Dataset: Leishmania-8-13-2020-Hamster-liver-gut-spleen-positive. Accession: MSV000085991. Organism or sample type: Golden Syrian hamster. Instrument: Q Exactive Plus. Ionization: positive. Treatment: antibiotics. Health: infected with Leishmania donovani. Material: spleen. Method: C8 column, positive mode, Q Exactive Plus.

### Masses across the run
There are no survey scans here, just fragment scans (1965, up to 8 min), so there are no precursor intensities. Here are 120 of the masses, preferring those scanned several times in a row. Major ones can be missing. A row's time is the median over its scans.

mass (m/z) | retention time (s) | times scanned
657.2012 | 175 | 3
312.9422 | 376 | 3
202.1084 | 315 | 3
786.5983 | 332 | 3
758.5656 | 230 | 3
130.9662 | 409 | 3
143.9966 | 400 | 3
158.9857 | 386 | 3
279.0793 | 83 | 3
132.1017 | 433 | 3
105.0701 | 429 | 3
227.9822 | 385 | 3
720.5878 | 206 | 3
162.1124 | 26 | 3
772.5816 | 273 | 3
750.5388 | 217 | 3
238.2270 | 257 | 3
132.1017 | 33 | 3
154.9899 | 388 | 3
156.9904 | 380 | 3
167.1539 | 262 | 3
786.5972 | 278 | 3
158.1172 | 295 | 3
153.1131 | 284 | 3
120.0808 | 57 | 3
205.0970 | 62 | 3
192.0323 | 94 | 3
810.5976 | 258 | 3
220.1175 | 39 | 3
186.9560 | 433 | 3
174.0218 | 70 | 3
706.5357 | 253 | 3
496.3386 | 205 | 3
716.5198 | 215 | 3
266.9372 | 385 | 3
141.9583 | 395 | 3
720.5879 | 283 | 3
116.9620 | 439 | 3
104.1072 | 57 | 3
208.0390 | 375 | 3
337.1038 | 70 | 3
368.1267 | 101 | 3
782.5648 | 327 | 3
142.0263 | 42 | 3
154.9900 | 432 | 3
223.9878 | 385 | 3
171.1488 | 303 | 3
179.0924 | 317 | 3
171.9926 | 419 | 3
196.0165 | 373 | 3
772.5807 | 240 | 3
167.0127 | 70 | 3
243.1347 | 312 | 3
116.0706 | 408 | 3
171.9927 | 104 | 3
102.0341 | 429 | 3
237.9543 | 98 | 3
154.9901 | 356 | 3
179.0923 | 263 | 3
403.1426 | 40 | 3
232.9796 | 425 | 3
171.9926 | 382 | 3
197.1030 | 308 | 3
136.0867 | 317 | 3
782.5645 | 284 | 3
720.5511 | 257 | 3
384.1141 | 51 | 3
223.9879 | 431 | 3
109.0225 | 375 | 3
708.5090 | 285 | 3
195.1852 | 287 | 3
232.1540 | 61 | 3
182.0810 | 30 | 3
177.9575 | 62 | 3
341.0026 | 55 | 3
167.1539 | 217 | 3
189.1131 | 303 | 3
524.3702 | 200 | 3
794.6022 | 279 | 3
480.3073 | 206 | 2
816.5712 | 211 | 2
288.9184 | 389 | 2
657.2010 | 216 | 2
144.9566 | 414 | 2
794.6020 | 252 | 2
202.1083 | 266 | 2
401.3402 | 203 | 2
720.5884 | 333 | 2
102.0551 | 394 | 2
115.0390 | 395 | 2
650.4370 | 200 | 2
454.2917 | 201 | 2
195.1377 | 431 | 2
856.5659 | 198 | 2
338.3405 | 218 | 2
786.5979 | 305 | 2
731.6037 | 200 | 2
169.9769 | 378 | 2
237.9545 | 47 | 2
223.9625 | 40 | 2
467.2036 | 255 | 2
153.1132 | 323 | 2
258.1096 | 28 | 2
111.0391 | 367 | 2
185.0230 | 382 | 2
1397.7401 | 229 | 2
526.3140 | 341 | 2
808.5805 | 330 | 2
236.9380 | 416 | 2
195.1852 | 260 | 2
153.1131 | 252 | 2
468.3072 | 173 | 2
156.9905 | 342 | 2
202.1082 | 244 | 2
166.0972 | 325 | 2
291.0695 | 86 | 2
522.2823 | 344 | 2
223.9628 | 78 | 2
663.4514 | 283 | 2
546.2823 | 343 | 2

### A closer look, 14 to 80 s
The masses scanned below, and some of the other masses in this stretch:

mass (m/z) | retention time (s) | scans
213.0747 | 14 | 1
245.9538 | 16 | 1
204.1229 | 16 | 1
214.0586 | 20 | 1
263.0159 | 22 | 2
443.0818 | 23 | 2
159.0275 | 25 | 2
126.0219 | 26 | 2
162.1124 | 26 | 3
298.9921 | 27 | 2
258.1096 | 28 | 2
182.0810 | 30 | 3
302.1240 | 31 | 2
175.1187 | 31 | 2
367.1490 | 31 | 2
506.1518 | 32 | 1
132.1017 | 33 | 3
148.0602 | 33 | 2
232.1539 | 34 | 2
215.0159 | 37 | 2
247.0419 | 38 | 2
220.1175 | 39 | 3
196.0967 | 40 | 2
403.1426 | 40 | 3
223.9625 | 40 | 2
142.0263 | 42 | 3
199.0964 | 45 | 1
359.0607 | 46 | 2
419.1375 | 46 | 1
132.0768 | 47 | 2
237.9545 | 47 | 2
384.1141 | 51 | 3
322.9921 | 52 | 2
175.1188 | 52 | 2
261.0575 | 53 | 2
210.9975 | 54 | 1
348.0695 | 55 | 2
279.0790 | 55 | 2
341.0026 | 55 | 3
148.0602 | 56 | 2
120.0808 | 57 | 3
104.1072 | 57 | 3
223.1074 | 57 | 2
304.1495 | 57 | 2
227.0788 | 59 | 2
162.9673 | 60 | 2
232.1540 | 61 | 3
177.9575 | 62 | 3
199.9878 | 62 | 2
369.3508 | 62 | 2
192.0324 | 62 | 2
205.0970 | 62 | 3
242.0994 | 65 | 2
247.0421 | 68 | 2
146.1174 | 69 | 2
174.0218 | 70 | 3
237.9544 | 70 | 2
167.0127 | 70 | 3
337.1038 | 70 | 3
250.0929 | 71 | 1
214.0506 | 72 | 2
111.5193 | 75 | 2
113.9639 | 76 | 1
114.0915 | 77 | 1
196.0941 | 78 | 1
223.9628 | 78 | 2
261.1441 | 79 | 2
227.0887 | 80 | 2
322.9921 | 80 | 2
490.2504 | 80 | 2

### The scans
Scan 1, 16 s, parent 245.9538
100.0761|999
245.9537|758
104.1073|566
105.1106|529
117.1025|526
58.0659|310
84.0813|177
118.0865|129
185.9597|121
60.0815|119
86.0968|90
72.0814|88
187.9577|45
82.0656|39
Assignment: No confident formula. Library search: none.

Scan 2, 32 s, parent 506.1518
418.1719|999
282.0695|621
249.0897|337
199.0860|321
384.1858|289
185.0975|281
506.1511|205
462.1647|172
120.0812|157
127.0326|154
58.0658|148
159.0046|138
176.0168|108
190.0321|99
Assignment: Mass differences fit CO2 to 462.1647. Small ions: 120.0812 C8H10N+, 58.0658 C3H8N+. Often a marker: 120.0812 (phenylalanine immonium); isomers are possible. No confident formula. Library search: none.

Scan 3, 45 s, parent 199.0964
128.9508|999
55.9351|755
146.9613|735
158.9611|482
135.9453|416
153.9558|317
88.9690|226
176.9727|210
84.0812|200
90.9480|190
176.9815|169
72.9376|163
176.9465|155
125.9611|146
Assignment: No confident formula. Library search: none.

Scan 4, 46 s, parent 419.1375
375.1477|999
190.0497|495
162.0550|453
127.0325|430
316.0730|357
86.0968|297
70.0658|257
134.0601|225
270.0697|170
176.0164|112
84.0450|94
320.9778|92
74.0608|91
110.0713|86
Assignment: Small ions: 110.0713 C5H8N3+, 86.0968 C5H12N+, 84.0450 C4H6NO+, 74.0608 C3H8NO+, 70.0658 C4H8N+. Often a marker: 86.0968 (leucine or isoleucine immonium), 70.0658 (proline immonium); isomers are possible. Ranked ion formulas (unconfirmed): C19H23N4O5S+, score 0.46. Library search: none.

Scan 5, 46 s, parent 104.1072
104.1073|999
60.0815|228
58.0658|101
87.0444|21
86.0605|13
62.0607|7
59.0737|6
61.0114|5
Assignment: Best structure, with high confidence: Choline, C[N+](C)(C)CCO (C5H14NO, [M]+). (p = 0.93). Likely class: Organonitrogen compounds.
Chance of each structure for C5H14NO [M]+:
- Choline, C[N+](C)(C)CCO: 93%
- not listed: 7%
Peaks:
- m/z 104.1073 C5H14NO+ precursor
- m/z 60.0815 C3H10N+ protonated trimethylamine
- m/z 58.0658 C3H8N+ dimethyliminium

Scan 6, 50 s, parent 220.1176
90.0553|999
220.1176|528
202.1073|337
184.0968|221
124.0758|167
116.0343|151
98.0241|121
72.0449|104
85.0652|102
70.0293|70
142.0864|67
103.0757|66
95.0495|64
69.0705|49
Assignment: C9H17NO5, seen as [M+H]+. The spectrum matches pantothenic acid, CC(C)(CO)C(O)C(=O)NCCC(=O)O (MSI level 2).
Peaks:
- m/z 220.1176 C9H18NO5+ precursor
- m/z 202.1073 C9H16NO4+ loss of H2O
- m/z 184.0968 C9H14NO3+ loss of 2 H2O
- m/z 142.0864 C7H12NO2+ loss of C2H6O3
- m/z 124.0758 C7H10NO+
- m/z 116.0343 C4H6NO3+ from *C(=O)NCCC(=O)O
- m/z 103.0757 C5H11O2+ from *C(O)C(C)(C)CO
- m/z 98.0241 C4H4NO2+
- m/z 95.0495 C6H7O+
- m/z 90.0553 C3H8NO2+
- m/z 85.0652 C5H9O+
- m/z 72.0449 C3H6NO+
- m/z 70.0293 C3H4NO+
- m/z 69.0705 C5H9+

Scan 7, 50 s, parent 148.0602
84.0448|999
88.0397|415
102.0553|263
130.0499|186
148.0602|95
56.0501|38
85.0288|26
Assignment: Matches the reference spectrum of glutamic acid. Formula C5H9NO4, ion [M+H]+, structure NC(CCC(=O)O)C(=O)O. Belongs to Carboxylic acids and derivatives.
Peaks:
- m/z 148.0602 C5H10NO4+ precursor
- m/z 130.0499 C5H8NO3+ loss of H2O
- m/z 102.0553 C4H8NO2+ loss of CH2O2
- m/z 85.0288 C4H5O2+ loss of CH5NO2
- m/z 84.0448 C4H6NO+ loss of CH2O2 + H2O
- m/z 56.0501 C3H6N+ loss of C2H4O4

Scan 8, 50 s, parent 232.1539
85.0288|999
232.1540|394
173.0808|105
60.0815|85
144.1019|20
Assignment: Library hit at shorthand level: CAR 4:0 | C11H22NO4 | [M]+. Belongs to acylcarnitine.
Peaks:
- m/z 232.1540 C11H22NO4+ precursor
- m/z 173.0808 C8H13O4+ loss of C3H9N
- m/z 144.1019 C7H14NO2+ loss of C4H8O2
- m/z 85.0288 C4H5O2+
- m/z 60.0815 C3H10N+

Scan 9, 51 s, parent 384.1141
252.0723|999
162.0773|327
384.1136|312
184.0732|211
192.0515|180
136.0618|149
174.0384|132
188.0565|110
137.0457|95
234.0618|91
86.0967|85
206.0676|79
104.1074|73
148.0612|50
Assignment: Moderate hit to S-N6-succinyladenosine, O=C(O)CC(Nc1ncnc2c1ncn2C1OC(CO)C(O)C1O)C(=O)O; C14H17N5O8 as [M+H]+. The formula is firmer than the structure. Compound class: Nucleosides, nucleotides, and analogues / Purine nucleosides.
Peaks:
- m/z 384.1136 C14H18N5O8+ precursor
- m/z 206.0676 C8H8N5O2+

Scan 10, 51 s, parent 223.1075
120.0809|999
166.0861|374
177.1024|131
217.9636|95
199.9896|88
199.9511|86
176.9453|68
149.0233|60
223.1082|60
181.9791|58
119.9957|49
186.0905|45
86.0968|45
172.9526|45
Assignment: Level 3: C11H14N2O3 | [M+H]+ | Glycyl-L-phenylalanine or isomer | NCC(=O)NC(Cc1ccccc1)C(=O)O. (Organic acids and derivatives / Carboxylic acids and derivatives).
Peaks:
- m/z 223.1082 C11H15N2O3+ precursor
- m/z 177.1024 C10H13N2O+ loss of CH2O2
- m/z 166.0861 C9H12NO2+ loss of C2H3NO
- m/z 120.0809 C8H10N+
- m/z 86.0968 C5H12N+

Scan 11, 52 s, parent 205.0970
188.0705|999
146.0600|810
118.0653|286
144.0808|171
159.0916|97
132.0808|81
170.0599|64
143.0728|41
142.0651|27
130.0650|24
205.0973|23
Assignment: [M+H]+ of Tryptophan (C11H12N2O2); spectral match. NC(Cc1c[nH]c2ccccc12)C(=O)O The spectrum does not separate it from O=C(O)CNCc1c[nH]c2ccccc12. Compound class: Organoheterocyclic compounds > Indoles and derivatives.
Peaks:
- m/z 205.0973 C11H13N2O2+ precursor
- m/z 188.0705 C11H10NO2+ loss of NH3
- m/z 170.0599 C11H8NO+ loss of H2O + NH3
- m/z 159.0916 C10H11N2+ loss of CH2O2
- m/z 146.0600 C9H8NO+ loss of C2H5NO
- m/z 144.0808 C10H10N+ loss of CH3NO2
- m/z 142.0651 C10H8N+ loss of CH5NO2
- m/z 132.0808 C9H10N+ loss of C2H3NO2
- m/z 130.0650 C9H8N+ loss of C2H5NO2
- m/z 118.0653 C8H8N+ loss of C3H5NO2

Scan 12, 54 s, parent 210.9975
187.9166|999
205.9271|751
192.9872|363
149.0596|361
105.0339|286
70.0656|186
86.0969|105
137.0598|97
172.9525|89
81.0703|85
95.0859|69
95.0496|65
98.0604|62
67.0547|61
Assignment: Mass differences fit H2O to 192.9872. No confident formula. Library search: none.

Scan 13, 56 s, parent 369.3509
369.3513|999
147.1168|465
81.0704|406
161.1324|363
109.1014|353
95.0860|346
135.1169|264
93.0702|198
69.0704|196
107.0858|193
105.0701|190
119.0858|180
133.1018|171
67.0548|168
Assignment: Precursor ion composition C27H45+; no structure assigned.
Peaks:
- m/z 369.3513 C27H45+ precursor
- m/z 161.1324 C12H17+
- m/z 147.1168 C11H15+
- m/z 135.1169 C10H15+
- m/z 133.1018 C10H13+
- m/z 119.0858 C9H11+
- m/z 109.1014 C8H13+
- m/z 107.0858 C8H11+
- m/z 105.0701 C8H9+
- m/z 95.0860 C7H11+
- m/z 93.0702 C7H9+
- m/z 81.0704 C6H9+
- m/z 69.0704 C5H9+
- m/z 67.0548 C5H7+

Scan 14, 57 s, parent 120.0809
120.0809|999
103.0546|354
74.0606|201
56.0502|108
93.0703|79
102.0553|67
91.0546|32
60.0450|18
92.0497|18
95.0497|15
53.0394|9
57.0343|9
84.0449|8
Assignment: Composition C8H10N+; not identified further. (p = 1.00).
Peaks:
- m/z 120.0809 C8H10N+ precursor
- m/z 103.0546 C8H7+ loss of NH3
- m/z 93.0703 C7H9+ loss of HCN
- m/z 92.0497 C6H6N+ loss of C2H4
- m/z 91.0546 C7H7+ loss of CH3N
- m/z 56.0502 C3H6N+ loss of C5H4

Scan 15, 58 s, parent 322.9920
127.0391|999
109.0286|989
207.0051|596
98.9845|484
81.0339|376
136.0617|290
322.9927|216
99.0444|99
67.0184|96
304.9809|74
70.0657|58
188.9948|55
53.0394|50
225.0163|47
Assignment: Composition C6H13O11P2+; not identified further. (p = 1.00). Likely class: Organooxygen compounds.
Peaks:
- m/z 322.9927 C6H13O11P2+ precursor
- m/z 225.0163 C6H10O7P+ loss of H3PO4
- m/z 127.0391 C6H7O3+
- m/z 109.0286 C6H5O2+
- m/z 99.0444 C5H7O2+
- m/z 98.9845 H4O4P+
- m/z 81.0339 C5H5O+
- m/z 67.0184 C4H3O+
- m/z 53.0394 C4H5+

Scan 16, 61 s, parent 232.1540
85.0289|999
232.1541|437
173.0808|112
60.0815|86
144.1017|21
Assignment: [M]+ of CAR 4:0, C11H22NO4; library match, given at the level the spectrum supports.
Peaks:
- m/z 232.1541 C11H22NO4+ precursor
- m/z 173.0808 C8H13O4+ loss of C3H9N
- m/z 144.1017 C7H14NO2+ loss of C4H8O2
- m/z 85.0289 C4H5O2+
- m/z 60.0815 C3H10N+

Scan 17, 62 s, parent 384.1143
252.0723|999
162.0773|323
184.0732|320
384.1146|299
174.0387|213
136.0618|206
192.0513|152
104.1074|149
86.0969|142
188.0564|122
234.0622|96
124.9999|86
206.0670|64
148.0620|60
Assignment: C14H17N5O8, [M+H]+: S-N6-succinyladenosine or an isomer (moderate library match). O=C(O)CC(Nc1ncnc2c1ncn2C1OC(CO)C(O)C1O)C(=O)O. Compound class: Nucleosides, nucleotides, and analogues / Purine nucleosides.
Peaks:
- m/z 384.1146 C14H18N5O8+ precursor
- m/z 148.0620 C6H6N5+

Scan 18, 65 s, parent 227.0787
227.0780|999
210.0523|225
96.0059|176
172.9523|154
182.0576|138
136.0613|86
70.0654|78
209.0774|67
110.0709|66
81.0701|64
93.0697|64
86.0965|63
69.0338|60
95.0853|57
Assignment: This mass peaks at the same time as that of scan 11, and together they fit one molecule, C11H12N2O2, as [M+H]+ there and [M+Na]+ here. From this scan alone: Mass differences fit NH3 to 210.0523, CH3NO to 182.0576. Small ions: 110.0709 C5H8N3+, 95.0853 C7H11+, 93.0697 C7H9+, 86.0965 C5H12N+, 81.0701 C6H9+, 70.0654 C4H8N+, 69.0338 C4H5O+. Often a marker: 110.0709 (histidine immonium), 86.0965 (leucine or isoleucine immonium), 70.0654 (proline immonium); isomers are possible. No confident formula. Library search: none.

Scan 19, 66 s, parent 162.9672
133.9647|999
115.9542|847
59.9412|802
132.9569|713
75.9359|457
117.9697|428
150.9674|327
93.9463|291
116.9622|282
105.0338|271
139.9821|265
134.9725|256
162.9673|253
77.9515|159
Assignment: Likely inorganic or metal-containing ion. (p = 0.80)

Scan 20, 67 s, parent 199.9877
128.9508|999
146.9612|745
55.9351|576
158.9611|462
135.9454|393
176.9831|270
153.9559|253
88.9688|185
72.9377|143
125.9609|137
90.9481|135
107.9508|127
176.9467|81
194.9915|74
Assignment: Likely inorganic or metal-containing ion. (p = 0.80)

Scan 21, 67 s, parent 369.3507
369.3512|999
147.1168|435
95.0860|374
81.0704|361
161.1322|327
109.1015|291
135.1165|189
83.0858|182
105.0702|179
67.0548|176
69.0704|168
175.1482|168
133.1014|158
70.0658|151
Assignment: Small ions: 161.1322 C12H17+, 147.1168 C11H15+, 135.1165 C10H15+, 133.1014 C10H13+, 109.1015 C8H13+, 105.0702 C8H9+, 95.0860 C7H11+, 83.0858 C6H11+, 81.0704 C6H9+, 70.0658 C4H8N+, 69.0704 C5H9+, 67.0548 C5H7+. Often a marker: 70.0658 (proline immonium); isomers are possible. No confident formula. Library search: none.

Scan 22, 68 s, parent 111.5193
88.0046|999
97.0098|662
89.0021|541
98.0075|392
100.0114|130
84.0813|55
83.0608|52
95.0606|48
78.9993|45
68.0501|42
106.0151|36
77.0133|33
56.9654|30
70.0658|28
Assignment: No confident formula. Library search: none.

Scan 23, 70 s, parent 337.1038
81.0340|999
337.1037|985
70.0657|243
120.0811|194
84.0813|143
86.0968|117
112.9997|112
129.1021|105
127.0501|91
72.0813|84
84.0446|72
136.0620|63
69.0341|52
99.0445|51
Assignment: Small ions: 127.0501 C5H7N2O2+, 120.0811 C8H10N+, 99.0445 C5H7O2+, 86.0968 C5H12N+, 84.0813 C5H10N+, 84.0446 C4H6NO+, 81.0340 C5H5O+, 72.0813 C4H10N+, 70.0657 C4H8N+, 69.0341 C4H5O+. Often a marker: 120.0811 (phenylalanine immonium), 70.0657 (proline immonium); isomers are possible. Ranked ion formulas (unconfirmed): C16H13N6O3+, score 0.23. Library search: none.

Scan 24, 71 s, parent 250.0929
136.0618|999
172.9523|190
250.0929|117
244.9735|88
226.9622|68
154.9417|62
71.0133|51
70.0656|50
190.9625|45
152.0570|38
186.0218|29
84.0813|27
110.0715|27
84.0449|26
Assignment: Best ion formula, uncertain: C10H12N5O3+. Another ion of the same compound would help confirm this. (p = 0.85).
Peaks:
- m/z 250.0929 C10H12N5O3+ precursor
- m/z 136.0618 C5H6N5+
- m/z 71.0133 C3H3O2+
- m/z 70.0656 C4H8N+

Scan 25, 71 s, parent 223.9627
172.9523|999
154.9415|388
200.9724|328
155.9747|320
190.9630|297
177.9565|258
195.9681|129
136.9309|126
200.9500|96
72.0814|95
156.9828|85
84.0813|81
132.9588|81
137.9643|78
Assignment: Likely inorganic or metal-containing ion. (p = 0.80)

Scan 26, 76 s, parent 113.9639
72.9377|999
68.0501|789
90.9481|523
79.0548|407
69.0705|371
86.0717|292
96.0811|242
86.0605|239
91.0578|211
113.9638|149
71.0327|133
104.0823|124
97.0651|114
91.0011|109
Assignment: Probably not a sample metabolite as such: iron adduct ion, FeC2H4NO+. (p = 0.97)

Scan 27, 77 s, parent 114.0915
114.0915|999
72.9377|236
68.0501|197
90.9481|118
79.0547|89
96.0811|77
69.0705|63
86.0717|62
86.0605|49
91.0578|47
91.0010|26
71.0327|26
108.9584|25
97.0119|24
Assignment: Tentatively Caprolactam, OC1=NCCCCC1 (C6H11NO, [M+H]+).

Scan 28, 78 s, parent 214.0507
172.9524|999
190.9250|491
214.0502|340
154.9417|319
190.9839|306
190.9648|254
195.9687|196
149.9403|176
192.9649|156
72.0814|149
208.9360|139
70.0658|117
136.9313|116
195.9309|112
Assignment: Best ion formula, uncertain: C7H13NNaO3S+. Another ion of the same compound would help confirm this. Some main peaks are unassigned, so the spectrum may be mixed.

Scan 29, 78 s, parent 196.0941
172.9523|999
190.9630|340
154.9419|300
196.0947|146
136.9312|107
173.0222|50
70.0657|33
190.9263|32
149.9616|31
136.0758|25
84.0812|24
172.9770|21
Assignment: Best ion formula, uncertain: C8H15NNaO3+. The call may need more than this one scan. Some main peaks are unassigned, so the spectrum may be mixed.

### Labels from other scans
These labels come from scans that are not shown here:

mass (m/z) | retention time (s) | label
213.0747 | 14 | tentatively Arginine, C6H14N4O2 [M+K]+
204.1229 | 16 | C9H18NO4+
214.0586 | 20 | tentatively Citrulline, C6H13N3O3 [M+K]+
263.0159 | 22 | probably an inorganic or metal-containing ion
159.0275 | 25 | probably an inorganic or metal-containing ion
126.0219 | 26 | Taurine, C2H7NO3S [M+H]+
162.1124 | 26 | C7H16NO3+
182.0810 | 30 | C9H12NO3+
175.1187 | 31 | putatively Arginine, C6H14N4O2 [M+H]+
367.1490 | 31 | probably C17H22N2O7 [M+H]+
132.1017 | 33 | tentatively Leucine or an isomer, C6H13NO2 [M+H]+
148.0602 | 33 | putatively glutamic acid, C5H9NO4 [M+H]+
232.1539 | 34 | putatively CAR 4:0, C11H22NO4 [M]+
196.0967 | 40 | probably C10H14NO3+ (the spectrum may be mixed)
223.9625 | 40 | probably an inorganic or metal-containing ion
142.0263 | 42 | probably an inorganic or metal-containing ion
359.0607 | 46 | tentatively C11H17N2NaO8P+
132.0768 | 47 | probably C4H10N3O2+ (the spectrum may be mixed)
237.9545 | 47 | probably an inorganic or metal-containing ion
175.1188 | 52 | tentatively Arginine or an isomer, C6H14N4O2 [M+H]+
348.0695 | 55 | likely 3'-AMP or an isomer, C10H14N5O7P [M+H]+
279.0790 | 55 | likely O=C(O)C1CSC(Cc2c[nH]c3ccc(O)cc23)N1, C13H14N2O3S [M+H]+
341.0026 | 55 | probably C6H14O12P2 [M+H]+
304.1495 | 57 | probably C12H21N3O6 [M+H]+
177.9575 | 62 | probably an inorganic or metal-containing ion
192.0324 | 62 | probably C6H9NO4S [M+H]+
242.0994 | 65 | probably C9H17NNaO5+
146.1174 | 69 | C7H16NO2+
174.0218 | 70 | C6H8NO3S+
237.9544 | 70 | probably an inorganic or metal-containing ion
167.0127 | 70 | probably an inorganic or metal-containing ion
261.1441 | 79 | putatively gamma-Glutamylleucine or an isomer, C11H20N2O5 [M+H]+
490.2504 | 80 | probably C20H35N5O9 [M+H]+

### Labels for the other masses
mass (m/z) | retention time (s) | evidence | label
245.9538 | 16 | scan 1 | unknown
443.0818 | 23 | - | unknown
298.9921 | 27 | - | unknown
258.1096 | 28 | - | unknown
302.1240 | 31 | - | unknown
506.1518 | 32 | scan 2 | unknown
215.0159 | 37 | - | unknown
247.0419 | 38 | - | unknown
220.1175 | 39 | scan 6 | putatively pantothenic acid, C9H17NO5 [M+H]+
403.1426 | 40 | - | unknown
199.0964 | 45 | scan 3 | unknown
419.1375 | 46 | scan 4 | unknown
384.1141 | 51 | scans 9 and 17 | tentatively S-N6-succinyladenosine or an isomer, C14H17N5O8 [M+H]+
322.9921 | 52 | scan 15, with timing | probably [M+H-H2O]+ of the molecule that gives 341.0026 (C6H14O12P2)
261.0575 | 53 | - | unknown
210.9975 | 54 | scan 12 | unknown
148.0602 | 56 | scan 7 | putatively glutamic acid, C5H9NO4 [M+H]+
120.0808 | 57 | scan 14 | C8H10N+
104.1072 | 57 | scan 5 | Choline, C5H14NO [M]+
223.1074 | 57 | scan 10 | tentatively Glycyl-L-phenylalanine or an isomer, C11H14N2O3 [M+H]+
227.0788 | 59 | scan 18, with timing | probably [M+Na]+ of the molecule that gives 205.0970 (putatively Tryptophan or an isomer)
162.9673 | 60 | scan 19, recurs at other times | probably an inorganic or metal-containing ion (perhaps background, or a peak's tail)
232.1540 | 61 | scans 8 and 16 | putatively CAR 4:0, C11H22NO4 [M]+
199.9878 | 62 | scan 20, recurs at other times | probably an inorganic or metal-containing ion (perhaps background, or a peak's tail)
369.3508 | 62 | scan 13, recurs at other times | C27H45+ (perhaps background, or a peak's tail)
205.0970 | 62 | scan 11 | putatively Tryptophan or an isomer, C11H12N2O2 [M+H]+
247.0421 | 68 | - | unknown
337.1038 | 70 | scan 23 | unknown
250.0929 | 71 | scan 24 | tentatively C10H12N5O3+
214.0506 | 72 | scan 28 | tentatively C7H13NNaO3S+ (the spectrum may be mixed)
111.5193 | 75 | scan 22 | unknown
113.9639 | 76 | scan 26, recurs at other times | probably an iron adduct ion (perhaps background, or a peak's tail)
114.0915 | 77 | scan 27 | tentatively Caprolactam, C6H11NO [M+H]+, usually a lab contaminant
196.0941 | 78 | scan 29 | tentatively C8H15NNaO3+ (the spectrum may be mixed)
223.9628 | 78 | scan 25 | probably an inorganic or metal-containing ion
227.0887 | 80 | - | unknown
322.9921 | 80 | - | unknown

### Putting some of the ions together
- At 55 s, 2 masses probably come from one molecule, C6H14O12P2: 341.0026 [M+H]+ and 322.9921 [M+H-H2O]+.
- At 62 s, 2 masses probably come from one molecule, putatively Tryptophan or an isomer (C11H12N2O2): 205.0970 [M+H]+ and 227.0788 [M+Na]+.